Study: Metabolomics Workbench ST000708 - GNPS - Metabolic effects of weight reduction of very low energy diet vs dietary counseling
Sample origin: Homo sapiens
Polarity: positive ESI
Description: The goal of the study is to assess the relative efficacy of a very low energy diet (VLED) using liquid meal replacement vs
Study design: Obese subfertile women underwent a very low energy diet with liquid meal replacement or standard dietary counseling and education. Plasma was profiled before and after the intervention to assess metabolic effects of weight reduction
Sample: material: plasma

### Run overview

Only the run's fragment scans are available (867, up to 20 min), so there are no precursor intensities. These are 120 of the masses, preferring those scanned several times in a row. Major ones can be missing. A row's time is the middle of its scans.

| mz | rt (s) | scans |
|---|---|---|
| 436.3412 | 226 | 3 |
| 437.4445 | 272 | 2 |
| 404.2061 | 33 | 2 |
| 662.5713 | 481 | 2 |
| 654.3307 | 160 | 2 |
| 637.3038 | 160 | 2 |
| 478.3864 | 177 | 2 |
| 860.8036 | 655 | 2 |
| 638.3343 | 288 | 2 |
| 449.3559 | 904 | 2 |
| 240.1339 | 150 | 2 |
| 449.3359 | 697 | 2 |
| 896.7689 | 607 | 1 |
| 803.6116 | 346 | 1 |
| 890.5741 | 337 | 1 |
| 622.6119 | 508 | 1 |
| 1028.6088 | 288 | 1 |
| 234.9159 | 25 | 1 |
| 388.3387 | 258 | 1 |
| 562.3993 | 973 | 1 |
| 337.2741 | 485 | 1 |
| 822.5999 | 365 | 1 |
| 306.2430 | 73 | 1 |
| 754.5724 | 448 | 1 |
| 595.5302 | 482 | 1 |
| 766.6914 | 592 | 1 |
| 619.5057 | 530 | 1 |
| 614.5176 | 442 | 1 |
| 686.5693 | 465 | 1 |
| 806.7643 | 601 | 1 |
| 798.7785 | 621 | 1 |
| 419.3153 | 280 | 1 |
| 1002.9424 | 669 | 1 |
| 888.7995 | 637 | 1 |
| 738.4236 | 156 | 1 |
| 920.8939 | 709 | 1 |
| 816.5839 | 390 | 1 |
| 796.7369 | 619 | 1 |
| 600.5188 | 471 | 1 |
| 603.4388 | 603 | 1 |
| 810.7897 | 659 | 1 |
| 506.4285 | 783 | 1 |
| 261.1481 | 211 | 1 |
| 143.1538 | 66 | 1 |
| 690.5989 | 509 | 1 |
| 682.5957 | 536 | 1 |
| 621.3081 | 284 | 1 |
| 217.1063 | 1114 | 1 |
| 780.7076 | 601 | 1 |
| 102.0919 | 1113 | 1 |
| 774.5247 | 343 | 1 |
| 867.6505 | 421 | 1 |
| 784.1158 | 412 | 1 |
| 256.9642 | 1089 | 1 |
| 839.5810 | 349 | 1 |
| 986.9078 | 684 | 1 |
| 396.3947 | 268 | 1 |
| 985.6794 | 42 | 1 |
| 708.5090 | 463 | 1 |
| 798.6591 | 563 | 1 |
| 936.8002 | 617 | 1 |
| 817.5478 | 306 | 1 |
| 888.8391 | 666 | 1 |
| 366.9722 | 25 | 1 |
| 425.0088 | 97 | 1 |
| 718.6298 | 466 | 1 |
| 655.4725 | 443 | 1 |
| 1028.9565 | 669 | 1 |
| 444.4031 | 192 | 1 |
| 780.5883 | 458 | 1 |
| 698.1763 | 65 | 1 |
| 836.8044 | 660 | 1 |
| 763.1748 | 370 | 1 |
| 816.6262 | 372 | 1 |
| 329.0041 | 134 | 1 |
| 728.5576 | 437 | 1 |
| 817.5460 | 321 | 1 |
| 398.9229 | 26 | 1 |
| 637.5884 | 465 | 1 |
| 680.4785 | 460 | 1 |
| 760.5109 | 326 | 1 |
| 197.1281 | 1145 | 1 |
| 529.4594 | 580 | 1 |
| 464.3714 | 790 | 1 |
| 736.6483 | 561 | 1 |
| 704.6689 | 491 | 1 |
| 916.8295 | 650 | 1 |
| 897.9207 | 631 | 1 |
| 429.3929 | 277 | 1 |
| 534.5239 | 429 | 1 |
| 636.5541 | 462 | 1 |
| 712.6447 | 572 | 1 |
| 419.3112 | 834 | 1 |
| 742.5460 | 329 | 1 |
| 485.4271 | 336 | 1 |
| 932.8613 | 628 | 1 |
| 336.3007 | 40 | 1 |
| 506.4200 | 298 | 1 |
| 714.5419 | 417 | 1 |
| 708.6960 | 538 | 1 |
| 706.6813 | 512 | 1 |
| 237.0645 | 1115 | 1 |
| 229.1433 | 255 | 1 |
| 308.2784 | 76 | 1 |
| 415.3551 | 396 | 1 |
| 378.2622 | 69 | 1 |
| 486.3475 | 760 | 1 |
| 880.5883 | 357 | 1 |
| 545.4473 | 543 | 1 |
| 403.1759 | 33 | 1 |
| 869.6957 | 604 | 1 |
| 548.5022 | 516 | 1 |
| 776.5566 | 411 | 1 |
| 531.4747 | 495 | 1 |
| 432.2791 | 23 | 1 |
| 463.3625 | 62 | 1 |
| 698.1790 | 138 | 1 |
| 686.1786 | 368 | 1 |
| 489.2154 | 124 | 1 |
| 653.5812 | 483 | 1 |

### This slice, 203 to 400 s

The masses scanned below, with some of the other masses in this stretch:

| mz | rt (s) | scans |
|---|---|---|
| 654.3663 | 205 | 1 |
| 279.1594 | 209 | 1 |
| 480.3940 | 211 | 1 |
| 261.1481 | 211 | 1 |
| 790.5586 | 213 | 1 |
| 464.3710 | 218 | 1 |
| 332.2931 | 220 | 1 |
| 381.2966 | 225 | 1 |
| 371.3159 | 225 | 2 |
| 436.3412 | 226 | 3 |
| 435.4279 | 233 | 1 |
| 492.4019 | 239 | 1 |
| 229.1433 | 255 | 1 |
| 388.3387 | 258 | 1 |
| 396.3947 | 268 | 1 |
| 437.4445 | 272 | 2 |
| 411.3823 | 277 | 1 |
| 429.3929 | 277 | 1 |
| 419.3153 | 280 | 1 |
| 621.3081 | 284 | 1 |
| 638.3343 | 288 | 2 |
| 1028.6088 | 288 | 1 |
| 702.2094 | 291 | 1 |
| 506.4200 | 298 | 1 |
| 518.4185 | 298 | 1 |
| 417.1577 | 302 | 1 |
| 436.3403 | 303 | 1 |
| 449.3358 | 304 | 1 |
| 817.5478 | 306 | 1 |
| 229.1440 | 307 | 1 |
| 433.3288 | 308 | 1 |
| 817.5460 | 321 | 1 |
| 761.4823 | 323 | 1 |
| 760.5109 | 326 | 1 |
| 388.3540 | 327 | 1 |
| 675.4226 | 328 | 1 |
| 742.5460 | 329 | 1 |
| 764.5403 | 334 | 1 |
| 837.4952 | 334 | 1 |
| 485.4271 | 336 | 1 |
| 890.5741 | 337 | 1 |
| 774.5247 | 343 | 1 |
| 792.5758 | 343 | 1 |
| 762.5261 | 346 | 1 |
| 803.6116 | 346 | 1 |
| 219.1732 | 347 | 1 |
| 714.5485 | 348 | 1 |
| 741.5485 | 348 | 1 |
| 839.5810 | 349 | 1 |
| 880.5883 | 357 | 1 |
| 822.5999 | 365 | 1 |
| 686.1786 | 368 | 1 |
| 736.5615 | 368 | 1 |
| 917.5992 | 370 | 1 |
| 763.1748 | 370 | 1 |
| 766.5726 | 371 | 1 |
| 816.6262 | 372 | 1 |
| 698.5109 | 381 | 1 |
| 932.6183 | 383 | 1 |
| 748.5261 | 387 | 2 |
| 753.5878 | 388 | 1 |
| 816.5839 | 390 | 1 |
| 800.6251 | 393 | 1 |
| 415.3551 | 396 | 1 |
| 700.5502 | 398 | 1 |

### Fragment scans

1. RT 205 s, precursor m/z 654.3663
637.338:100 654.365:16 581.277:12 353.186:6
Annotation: Losses from the precursor: NH3 to 637.338. Formula candidates: C28H57NNaO14+, score 0.50.

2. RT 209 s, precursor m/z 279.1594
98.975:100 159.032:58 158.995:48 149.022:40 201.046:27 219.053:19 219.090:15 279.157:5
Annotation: Reads as calcium adduct ion (CaC10H27N2O4+). Estimated probability 0.73.

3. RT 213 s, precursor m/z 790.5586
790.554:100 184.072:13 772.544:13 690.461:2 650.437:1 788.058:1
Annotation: Ion formula probably C42H81NO10P+. Estimated probability 0.90. Class: Glycerophospholipids.
Assigned peaks: m/z 650.437 C33H65NO9P+; m/z 690.461 C40H67O7P+•; m/z 772.544 C42H79NO9P+ (H2O lost); m/z 790.554 precursor

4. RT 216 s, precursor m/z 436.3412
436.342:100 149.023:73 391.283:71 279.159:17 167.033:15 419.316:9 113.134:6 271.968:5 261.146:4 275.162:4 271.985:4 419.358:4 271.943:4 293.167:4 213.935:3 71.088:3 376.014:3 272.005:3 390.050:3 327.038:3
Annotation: Ion C26H46NO4+, likely [M+NH4]+ of C26H42O4; structure open. Estimated probability 0.90. Class: Benzene and substituted derivatives. A better scan would help confirm this.
Assigned peaks: m/z 149.023 C8H5O3+; m/z 167.033 C8H7O4+; m/z 279.159 C16H23O4+; m/z 391.283 C24H39O4+ (C2H7N lost); m/z 419.316 C26H43O4+ (NH3 lost); m/z 436.342 precursor

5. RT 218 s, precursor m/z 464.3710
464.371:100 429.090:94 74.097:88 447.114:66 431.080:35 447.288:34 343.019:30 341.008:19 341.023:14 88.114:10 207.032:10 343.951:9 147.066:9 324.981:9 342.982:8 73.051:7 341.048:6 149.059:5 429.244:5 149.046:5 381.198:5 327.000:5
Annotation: Ion formula probably C28H50NO4+. A better scan would help confirm this. Much of the strong signal is not assigned to this ion.

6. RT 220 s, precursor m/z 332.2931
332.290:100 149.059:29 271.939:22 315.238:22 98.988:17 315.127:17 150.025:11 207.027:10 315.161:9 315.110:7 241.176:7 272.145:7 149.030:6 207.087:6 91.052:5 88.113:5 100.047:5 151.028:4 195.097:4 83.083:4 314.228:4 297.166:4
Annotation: Ion formula probably C20H39NNaO+. Another ion of the same compound would help confirm this. Much of the strong signal is not assigned to this ion.

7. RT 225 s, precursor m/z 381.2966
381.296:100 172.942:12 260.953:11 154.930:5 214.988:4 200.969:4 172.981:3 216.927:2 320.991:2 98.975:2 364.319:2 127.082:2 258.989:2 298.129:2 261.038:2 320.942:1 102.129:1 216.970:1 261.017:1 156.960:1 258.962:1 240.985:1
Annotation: The ion is C21H42NaO4+. Another ion of the same compound would help confirm this.

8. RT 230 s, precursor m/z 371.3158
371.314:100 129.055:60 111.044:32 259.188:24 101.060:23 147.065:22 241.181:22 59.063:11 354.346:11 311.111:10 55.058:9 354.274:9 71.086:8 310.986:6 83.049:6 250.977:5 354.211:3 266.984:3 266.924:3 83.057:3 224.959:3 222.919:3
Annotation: The ion is C22H43O4+. A better scan would help confirm this. Estimated probability 0.93.
Assigned peaks: m/z 71.086 C5H11+; m/z 83.049 C5H7O+; m/z 101.060 C5H9O2+; m/z 111.044 C6H7O2+; m/z 129.055 C6H9O3+; m/z 147.065 C6H11O4+; m/z 371.314 precursor

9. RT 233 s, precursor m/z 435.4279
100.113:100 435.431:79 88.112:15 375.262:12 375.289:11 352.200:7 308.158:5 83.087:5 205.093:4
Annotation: Ion formula probably C28H55N2O+. A better scan would help confirm this.

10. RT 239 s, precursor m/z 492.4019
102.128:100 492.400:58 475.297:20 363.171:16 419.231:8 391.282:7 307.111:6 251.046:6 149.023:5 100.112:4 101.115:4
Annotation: Small ions: 102.128 C6H16N+. Formula candidates: C30H54NO4+, score 0.27.

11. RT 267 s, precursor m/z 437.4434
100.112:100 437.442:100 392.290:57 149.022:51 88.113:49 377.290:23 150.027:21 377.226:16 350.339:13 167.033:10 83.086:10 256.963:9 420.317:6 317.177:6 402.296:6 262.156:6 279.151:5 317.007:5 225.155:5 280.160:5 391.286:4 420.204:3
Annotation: Small ions: 100.112 C6H14N+, 83.086 C6H11+.

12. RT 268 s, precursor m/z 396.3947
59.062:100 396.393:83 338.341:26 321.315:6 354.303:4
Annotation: Ion formula probably C24H50N3O+. Another ion of the same compound would help confirm this.

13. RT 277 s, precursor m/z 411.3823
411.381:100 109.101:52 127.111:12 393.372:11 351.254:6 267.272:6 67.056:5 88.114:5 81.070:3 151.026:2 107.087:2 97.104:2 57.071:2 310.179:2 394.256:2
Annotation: The ion is C26H51O3+. Another ion of the same compound would help confirm this. Estimated probability 0.97.
Assigned peaks: m/z 81.070 C6H9+; m/z 109.101 C8H13+; m/z 127.111 C8H15O+; m/z 393.372 C26H49O2+ (H2O lost); m/z 411.381 precursor

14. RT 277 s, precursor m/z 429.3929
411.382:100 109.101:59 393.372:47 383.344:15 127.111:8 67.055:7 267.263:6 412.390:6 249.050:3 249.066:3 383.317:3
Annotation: Ion C26H53O4+, likely [M+H]+ of C26H52O4; structure open. Estimated probability 0.99. Class: Fatty Acyls.
Assigned peaks: m/z 67.055 C5H7+; m/z 109.101 C8H13+; m/z 127.111 C8H15O+; m/z 393.372 C26H49O2+ (2 H2O lost); m/z 411.382 C26H51O3+ (H2O lost)

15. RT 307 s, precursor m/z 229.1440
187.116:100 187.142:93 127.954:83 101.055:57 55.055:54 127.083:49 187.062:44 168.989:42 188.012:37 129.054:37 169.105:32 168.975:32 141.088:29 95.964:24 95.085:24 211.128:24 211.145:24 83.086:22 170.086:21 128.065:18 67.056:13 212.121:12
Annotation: Losses from the precursor: C6H10O4 to 83.086. Small ions: 129.054 C6H9O3+, 95.085 C7H11+, 55.055 C4H7+.

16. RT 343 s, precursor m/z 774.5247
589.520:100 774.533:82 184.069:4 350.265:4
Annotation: Fragments are those of a phosphatidylserine. Mass fits PS 35:2, C41H76NO10P, as [M+H]+.
Assigned peaks: m/z 589.520 C38H69O4+; m/z 774.533 precursor

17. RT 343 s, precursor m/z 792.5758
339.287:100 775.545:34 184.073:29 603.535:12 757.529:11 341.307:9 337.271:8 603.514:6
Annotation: The ion is C42H83NO10P+.

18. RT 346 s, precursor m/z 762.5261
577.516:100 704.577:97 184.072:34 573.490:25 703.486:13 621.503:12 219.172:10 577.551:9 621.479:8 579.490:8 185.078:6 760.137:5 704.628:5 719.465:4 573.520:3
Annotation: The ion is C40H77NO10P+. Estimated probability 1.00. Class: Glycerophospholipids.
Assigned peaks: m/z 184.072 C5H15NO4P+; m/z 577.516 C37H69O4+; m/z 577.551 C38H73O3+; m/z 579.490 C36H68O3P+; m/z 703.486 C38H72O9P+ (C2H5NO lost)

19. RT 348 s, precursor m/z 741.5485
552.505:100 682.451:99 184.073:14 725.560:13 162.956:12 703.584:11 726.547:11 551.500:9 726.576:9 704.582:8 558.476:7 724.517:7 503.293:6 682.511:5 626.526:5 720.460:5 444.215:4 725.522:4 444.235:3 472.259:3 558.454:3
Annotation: Ion formula probably C39H79N2NaO7P+. A better scan would help confirm this.

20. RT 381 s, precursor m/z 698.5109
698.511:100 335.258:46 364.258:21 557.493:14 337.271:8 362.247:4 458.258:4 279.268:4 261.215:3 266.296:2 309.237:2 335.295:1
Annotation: The ion is C39H73NO7P+. Estimated probability 1.00. Class: Glycerophospholipids.
Assigned peaks: m/z 279.268 C19H35O+; m/z 335.258 C21H35O3+; m/z 362.247 C25H32NO+; m/z 364.258 C22H36O4+•; m/z 557.493 C37H65O3+; m/z 698.511 precursor

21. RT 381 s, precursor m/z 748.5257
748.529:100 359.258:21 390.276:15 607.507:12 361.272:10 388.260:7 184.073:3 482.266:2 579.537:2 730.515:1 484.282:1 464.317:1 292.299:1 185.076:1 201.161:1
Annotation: The ion is C43H75NO7P+. Estimated probability 1.00. Class: Glycerophospholipids.
Assigned peaks: m/z 184.073 C5H15NO4P+; m/z 359.258 C23H35O3+; m/z 361.272 C23H37O3+; m/z 388.260 C20H39NO4P+; m/z 390.276 C20H41NO4P+; m/z 482.266 C25H41NO6P+; m/z 484.282 C25H43NO6P+; m/z 607.507 C41H67O3+; m/z 730.515 C43H73NO6P+ (H2O lost); m/z 748.529 precursor

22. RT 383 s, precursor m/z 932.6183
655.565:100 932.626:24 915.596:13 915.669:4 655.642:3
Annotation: Level 3: PI 40:4 | C49H87O13P | [M+NH4]+.
Assigned peaks: m/z 655.565 C43H75O4+; m/z 915.596 C49H88O13P+ (NH3 lost); m/z 932.626 precursor

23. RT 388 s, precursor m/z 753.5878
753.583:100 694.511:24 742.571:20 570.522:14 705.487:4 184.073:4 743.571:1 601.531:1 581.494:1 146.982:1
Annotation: Lipid SM 36:1;O2 (C41H83N2O6P, [M+Na]+); chains and positions are not fixed. Estimated probability 0.92.
Assigned peaks: m/z 694.511 C38H74NNaO6P+ (C3H9N lost); m/z 753.583 precursor

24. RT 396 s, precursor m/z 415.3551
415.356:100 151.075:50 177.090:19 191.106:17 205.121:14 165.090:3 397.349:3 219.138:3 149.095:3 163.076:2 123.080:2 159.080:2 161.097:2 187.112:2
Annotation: The ion is C28H47O2+. Estimated probability 0.99.
Assigned peaks: m/z 123.080 C8H11O+; m/z 149.095 C10H13O+; m/z 151.075 C9H11O2+; m/z 163.076 C10H11O2+; m/z 165.090 C10H13O2+; m/z 191.106 C12H15O2+; m/z 205.121 C13H17O2+; m/z 219.138 C14H19O2+; m/z 415.356 precursor
Candidates for C28H46O2 [M+H]+, with the chance of each: 10% CC(C)=CCCC(C)CCCC(C)CCCC1(C)CCc2cc(O)c(C)c(C)c2O1; 7% CC(C)=CCCC(C)CCCC(C)CCCC1(C)CCc2c(C)c(O)cc(C)c2O1; 83% other

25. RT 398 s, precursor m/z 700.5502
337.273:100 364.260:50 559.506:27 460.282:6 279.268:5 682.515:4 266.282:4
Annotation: Formula candidates: C43H74NO6+, score 0.72. If C43H74NO6+: fragment formulas: 559.506 C37H67O3+, 337.273 C21H37O3+, 279.268 C19H35O+.

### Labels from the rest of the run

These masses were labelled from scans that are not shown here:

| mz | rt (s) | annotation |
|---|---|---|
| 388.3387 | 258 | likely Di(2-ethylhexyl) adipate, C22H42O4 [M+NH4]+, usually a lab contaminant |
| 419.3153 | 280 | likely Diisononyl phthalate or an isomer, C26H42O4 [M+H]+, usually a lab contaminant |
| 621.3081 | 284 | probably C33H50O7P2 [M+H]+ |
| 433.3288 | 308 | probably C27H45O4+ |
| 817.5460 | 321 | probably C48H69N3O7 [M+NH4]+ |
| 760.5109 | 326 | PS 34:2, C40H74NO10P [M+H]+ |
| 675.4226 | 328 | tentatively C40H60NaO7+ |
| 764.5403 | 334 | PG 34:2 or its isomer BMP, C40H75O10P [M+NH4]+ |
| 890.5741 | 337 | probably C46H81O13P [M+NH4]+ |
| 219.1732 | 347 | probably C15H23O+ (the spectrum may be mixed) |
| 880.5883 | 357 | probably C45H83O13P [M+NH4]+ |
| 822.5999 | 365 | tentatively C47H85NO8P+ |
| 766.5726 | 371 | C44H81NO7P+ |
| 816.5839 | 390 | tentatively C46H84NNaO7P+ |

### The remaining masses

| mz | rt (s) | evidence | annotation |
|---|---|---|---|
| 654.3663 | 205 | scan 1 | no label |
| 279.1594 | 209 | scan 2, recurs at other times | probably a calcium adduct ion (perhaps background, or a peak's tail) |
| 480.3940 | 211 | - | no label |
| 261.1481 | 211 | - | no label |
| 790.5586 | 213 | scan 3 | tentatively C42H81NO10P+ |
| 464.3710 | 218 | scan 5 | tentatively C28H50NO4+ (the spectrum may be mixed) |
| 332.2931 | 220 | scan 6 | tentatively C20H39NNaO+ (the spectrum may be mixed) |
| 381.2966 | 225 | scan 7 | probably C21H42NaO4+ |
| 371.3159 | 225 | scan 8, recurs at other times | probably C22H43O4+ (perhaps background, or a peak's tail) |
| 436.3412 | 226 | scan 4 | probably C26H42O4 [M+NH4]+ |
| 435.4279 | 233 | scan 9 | tentatively C28H55N2O+ |
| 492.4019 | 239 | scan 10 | no label |
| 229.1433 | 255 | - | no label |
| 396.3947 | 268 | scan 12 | tentatively C24H50N3O+ |
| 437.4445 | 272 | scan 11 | no label |
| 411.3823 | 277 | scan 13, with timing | probably [M+H-H2O]+ of the molecule that gives 429.3929 (C26H52O4) |
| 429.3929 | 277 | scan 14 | probably C26H52O4 [M+H]+ |
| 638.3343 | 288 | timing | probably [M+NH4]+ of the molecule that gives 621.3081 (C33H50O7P2) |
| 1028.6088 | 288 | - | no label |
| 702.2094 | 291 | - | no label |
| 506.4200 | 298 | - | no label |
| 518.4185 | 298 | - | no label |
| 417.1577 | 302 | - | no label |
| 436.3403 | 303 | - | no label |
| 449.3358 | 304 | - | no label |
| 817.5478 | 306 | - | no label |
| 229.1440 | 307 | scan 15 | no label |
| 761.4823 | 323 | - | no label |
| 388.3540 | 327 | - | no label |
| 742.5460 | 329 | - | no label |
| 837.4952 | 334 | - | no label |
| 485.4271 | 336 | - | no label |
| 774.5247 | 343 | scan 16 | PS 35:2, C41H76NO10P [M+H]+ |
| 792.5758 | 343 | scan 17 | probably C42H83NO10P+ |
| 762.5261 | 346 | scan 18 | C40H77NO10P+ |
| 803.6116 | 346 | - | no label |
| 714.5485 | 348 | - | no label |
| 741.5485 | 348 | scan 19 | tentatively C39H79N2NaO7P+ |
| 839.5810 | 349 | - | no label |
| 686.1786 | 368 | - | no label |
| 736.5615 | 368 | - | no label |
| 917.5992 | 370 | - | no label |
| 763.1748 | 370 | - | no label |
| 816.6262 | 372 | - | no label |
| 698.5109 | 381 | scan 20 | C39H73NO7P+ |
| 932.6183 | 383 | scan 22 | PI 40:4, C49H87O13P [M+NH4]+ |
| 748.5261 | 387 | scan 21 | C43H75NO7P+ |
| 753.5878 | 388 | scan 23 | SM 36:1;O2, C41H83N2O6P [M+Na]+ |
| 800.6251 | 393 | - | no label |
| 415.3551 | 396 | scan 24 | C28H47O2+ |
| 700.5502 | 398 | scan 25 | no label |

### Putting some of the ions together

- At 277 s, 2 masses probably come from one molecule, C26H52O4: 429.3929 [M+H]+ and 411.3823 [M+H-H2O]+.
- At 284 s, 2 masses probably come from one molecule, C33H50O7P2: 621.3081 [M+H]+ and 638.3343 [M+NH4]+.